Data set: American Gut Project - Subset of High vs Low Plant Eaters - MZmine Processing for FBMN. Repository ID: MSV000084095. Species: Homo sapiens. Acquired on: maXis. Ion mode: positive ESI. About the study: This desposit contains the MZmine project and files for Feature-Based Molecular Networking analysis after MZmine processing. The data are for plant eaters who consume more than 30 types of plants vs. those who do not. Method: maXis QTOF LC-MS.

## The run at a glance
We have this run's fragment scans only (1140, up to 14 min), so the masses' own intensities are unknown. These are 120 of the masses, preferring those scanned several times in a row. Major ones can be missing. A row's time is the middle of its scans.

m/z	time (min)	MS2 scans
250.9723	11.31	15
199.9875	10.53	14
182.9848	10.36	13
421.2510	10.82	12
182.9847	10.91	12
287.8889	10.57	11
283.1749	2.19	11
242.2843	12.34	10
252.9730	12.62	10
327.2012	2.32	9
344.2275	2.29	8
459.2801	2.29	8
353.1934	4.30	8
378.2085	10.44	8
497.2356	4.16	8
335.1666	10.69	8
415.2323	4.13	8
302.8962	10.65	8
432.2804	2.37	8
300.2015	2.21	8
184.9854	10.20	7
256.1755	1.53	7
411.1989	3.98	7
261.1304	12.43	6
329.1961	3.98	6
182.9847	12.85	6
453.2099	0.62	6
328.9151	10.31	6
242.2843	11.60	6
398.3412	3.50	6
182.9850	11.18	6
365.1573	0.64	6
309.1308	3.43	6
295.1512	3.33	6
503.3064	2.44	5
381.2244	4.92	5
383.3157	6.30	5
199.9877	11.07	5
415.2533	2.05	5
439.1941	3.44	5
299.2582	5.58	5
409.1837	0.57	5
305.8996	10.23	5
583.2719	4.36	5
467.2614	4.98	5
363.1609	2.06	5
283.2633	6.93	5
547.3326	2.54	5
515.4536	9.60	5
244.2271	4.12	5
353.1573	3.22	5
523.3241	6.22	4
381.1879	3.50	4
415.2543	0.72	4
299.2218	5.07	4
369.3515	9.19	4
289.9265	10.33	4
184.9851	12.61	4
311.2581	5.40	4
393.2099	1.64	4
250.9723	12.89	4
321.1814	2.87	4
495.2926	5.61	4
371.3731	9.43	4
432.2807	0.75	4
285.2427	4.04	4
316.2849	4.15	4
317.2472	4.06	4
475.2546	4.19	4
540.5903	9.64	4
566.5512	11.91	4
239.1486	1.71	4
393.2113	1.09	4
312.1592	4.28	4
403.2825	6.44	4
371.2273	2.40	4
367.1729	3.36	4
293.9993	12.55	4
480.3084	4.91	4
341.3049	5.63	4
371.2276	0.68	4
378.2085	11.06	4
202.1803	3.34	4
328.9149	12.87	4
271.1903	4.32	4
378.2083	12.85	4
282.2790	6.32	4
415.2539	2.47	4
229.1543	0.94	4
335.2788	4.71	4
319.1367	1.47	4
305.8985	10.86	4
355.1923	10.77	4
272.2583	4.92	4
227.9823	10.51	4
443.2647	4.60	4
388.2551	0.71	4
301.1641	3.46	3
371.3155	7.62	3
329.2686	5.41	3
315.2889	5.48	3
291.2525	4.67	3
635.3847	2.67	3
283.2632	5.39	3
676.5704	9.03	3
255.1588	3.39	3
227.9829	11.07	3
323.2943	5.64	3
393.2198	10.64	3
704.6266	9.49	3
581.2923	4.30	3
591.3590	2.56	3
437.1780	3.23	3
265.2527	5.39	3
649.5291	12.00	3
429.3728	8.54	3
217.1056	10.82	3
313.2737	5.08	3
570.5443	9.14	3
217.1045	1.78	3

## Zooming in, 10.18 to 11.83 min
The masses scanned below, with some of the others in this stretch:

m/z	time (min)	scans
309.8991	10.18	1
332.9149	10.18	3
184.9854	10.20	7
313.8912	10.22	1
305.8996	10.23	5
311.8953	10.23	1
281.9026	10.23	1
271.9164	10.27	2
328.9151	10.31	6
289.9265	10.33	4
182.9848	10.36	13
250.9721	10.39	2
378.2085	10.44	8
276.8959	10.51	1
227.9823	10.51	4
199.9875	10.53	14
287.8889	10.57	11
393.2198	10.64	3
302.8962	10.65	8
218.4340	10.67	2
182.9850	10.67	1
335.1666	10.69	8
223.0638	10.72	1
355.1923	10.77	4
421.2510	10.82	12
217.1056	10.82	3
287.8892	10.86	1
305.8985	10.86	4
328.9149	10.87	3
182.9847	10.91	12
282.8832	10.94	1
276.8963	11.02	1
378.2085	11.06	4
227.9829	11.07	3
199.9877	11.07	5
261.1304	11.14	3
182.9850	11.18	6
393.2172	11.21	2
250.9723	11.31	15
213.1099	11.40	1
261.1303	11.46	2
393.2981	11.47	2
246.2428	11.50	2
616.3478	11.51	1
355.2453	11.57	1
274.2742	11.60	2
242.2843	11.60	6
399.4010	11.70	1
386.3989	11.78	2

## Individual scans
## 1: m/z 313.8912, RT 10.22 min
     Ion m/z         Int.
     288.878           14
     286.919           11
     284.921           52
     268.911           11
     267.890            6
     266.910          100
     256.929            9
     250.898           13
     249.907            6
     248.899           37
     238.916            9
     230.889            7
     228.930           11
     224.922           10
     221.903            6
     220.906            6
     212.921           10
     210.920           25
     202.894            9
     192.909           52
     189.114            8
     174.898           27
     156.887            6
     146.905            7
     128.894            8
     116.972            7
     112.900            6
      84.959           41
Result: Likely inorganic or metal-containing ion.

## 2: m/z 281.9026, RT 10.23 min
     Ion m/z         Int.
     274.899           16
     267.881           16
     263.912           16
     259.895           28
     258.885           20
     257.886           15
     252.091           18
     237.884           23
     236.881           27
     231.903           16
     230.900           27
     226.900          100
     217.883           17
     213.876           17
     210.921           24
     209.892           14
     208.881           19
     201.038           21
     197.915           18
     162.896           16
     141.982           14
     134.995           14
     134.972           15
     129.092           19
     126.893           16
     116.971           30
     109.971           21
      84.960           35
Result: Likely inorganic or metal-containing ion.

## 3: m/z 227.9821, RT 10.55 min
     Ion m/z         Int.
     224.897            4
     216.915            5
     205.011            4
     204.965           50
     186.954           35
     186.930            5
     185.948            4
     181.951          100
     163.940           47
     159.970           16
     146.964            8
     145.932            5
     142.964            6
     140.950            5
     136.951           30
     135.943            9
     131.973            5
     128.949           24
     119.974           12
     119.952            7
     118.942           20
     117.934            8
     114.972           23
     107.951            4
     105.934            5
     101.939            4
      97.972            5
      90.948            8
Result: Likely inorganic or metal-containing ion.

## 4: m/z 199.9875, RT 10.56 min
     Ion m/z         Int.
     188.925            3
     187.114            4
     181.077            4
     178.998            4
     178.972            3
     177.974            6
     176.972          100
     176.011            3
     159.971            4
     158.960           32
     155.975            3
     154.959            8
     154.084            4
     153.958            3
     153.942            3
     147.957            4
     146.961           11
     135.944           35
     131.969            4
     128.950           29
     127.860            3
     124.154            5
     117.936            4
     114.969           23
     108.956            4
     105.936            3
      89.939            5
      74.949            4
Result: Likely inorganic or metal-containing ion.

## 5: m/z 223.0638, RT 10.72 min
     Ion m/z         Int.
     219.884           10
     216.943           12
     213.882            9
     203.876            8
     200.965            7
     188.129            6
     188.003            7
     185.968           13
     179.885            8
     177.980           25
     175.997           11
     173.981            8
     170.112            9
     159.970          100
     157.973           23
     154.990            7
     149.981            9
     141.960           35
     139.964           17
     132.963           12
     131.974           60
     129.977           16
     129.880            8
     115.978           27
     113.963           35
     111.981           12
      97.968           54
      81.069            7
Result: Likely inorganic or metal-containing ion.

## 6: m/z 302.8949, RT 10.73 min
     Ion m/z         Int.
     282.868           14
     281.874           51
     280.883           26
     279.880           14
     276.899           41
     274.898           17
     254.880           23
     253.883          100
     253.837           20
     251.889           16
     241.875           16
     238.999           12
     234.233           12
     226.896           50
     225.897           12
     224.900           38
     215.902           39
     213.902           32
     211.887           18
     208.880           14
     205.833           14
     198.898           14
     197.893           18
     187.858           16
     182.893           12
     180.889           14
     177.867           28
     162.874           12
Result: Likely inorganic or metal-containing ion.

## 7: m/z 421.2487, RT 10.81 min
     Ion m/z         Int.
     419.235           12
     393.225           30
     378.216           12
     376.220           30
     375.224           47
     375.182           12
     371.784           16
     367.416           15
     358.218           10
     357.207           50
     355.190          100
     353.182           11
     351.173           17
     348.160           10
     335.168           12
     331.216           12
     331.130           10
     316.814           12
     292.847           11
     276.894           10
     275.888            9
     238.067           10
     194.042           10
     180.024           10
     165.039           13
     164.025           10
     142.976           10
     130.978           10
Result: Ion formula probably C26H33N2O3+.

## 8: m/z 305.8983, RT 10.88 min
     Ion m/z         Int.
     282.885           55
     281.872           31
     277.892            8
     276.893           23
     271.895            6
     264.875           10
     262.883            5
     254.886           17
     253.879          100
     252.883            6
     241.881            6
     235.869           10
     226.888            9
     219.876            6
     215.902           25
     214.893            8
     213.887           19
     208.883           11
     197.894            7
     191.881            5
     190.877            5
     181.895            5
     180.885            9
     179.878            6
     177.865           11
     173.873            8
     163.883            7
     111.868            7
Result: Likely inorganic or metal-containing ion.

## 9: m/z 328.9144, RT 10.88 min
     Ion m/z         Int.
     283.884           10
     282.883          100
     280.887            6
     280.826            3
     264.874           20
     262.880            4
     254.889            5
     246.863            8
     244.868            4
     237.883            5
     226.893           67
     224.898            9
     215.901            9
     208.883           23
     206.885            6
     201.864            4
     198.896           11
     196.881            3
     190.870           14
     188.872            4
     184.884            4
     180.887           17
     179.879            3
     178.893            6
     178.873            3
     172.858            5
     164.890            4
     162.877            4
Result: Likely inorganic or metal-containing ion.

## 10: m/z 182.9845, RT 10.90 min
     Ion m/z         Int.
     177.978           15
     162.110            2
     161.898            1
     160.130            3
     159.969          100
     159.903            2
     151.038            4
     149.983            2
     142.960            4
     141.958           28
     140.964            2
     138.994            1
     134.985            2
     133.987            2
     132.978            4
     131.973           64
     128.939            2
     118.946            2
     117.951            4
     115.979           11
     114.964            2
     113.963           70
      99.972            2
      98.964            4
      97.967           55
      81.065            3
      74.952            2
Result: Likely inorganic or metal-containing ion.

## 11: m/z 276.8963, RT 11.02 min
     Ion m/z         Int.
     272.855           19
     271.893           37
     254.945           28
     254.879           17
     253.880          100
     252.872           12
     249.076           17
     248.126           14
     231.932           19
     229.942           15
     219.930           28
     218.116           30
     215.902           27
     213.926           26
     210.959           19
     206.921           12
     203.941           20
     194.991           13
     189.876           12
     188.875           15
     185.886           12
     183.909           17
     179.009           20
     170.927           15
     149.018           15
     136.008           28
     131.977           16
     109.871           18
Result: Likely inorganic or metal-containing ion.

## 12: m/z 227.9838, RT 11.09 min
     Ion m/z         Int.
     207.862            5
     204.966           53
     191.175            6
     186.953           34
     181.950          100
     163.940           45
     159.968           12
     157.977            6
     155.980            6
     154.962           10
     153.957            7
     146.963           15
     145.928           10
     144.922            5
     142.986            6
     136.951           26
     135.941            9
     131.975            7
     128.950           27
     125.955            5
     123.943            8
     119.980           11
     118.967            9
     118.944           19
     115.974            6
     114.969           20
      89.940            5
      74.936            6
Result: Likely inorganic or metal-containing ion.

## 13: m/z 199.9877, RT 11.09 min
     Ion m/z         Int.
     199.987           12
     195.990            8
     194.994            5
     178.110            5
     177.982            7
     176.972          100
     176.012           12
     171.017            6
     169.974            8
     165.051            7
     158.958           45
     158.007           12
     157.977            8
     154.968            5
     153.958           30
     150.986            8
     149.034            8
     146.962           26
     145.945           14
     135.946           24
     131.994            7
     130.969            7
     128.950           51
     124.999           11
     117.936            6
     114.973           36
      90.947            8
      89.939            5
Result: Likely inorganic or metal-containing ion.

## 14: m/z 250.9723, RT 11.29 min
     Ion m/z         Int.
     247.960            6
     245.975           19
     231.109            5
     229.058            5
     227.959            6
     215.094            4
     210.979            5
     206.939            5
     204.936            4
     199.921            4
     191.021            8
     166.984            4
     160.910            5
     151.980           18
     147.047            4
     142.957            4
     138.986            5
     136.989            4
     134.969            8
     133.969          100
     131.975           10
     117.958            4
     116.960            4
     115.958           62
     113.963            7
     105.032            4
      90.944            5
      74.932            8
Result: Likely inorganic or metal-containing ion.

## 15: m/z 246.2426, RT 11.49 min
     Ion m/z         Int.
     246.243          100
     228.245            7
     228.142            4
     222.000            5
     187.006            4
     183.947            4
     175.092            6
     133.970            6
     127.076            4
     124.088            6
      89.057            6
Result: Ion formula probably C14H32NO2+. A better scan would help confirm this.

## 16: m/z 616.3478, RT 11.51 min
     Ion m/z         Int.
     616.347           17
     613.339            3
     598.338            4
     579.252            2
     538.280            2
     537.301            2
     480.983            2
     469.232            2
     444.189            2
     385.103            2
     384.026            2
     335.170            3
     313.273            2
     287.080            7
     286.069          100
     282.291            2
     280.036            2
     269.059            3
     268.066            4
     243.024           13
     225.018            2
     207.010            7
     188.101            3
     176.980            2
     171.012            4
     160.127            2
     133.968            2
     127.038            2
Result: Ion C27H55NO12P+, likely [M+H]+ of C27H54NO12P; structure open.
Peaks: 616.347 C27H55NO12P+ precursor | 286.069 C15H12NO5+ | 268.066 C8H14NO9+ | 243.024 C6H12O8P+

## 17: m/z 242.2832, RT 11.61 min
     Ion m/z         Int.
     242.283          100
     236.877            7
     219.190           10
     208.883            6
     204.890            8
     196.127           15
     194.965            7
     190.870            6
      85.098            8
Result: Ion formula probably C16H36N+. A better scan would help confirm this.

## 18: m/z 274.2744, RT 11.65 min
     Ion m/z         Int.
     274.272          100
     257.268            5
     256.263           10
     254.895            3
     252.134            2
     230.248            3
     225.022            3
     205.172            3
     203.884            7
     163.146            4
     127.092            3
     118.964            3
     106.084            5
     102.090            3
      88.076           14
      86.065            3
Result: [M+H]+ of C16H35NO2; a weak lead is Lauryldiethanolamine, CCCCCCCCCCCCN(CCO)CCO or something close to it.

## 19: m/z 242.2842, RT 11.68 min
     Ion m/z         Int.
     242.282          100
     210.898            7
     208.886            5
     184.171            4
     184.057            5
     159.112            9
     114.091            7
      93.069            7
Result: Ion formula probably C16H36N+.

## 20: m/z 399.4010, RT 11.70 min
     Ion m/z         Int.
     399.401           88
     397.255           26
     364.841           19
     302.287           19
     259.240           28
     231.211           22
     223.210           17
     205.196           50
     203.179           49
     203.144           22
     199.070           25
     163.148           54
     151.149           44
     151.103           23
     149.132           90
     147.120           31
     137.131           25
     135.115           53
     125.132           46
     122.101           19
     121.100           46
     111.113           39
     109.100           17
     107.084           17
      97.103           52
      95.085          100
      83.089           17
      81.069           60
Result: By mass alone: 163.148 C12H19+, 149.132 C11H17+, 137.131 C10H17+, 125.132 C9H17+, 109.100 C8H13+, 107.084 C8H11+, 95.085 C7H11+, 81.069 C6H9+.

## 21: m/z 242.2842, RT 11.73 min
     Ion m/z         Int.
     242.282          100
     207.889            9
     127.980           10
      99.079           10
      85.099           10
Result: Composition C16H36N+; not identified further.

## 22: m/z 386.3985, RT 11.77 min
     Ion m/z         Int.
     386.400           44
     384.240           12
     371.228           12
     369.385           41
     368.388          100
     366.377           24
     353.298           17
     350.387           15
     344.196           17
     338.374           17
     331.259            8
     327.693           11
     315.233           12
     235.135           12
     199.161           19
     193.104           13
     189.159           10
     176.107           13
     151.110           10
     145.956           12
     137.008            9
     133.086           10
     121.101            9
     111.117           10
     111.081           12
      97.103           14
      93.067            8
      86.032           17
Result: Ion formula probably C24H52NO2+. Much of the strong signal is not assigned to this ion.

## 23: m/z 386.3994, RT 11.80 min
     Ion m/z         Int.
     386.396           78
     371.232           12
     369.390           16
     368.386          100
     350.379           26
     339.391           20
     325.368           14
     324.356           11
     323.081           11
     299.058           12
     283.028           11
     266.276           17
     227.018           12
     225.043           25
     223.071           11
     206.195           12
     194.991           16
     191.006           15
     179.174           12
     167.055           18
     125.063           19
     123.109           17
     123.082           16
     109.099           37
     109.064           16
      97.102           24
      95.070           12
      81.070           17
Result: Composition C24H52NO2+; not identified further.

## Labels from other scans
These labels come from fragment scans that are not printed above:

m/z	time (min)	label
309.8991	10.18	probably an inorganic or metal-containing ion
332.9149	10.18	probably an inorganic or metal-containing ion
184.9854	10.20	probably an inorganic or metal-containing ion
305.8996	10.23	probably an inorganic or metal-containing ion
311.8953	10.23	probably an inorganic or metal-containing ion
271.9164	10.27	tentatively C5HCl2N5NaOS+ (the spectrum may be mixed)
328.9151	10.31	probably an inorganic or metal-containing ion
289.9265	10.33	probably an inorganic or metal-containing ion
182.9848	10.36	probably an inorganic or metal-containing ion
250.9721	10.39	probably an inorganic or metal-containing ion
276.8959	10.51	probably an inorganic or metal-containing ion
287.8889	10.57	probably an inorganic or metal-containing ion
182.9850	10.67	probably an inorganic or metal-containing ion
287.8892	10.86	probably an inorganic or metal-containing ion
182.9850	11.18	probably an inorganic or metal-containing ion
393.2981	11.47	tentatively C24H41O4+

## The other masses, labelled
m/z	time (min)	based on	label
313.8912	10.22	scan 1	probably an inorganic or metal-containing ion
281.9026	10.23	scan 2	probably an inorganic or metal-containing ion
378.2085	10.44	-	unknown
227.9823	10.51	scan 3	probably an inorganic or metal-containing ion
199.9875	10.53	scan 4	probably an inorganic or metal-containing ion
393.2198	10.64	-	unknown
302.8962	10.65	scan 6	probably an inorganic or metal-containing ion
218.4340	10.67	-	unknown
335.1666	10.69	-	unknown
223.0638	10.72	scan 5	probably an inorganic or metal-containing ion
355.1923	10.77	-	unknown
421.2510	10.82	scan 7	tentatively C26H33N2O3+
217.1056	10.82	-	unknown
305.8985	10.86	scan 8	probably an inorganic or metal-containing ion
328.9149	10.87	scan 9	probably an inorganic or metal-containing ion
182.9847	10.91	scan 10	probably an inorganic or metal-containing ion
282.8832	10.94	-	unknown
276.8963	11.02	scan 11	probably an inorganic or metal-containing ion
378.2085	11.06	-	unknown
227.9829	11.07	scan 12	probably an inorganic or metal-containing ion
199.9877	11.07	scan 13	probably an inorganic or metal-containing ion
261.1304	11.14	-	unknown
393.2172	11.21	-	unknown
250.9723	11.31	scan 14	probably an inorganic or metal-containing ion
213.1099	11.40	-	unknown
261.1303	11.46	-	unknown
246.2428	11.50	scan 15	tentatively C14H32NO2+
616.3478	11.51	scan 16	probably C27H54NO12P [M+H]+
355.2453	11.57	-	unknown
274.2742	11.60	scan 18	tentatively Lauryldiethanolamine or an isomer, C16H35NO2 [M+H]+, usually a lab contaminant
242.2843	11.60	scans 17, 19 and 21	tentatively C16H36N+
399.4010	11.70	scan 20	unknown
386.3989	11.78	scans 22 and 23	tentatively C24H52NO2+ (the spectrum may be mixed)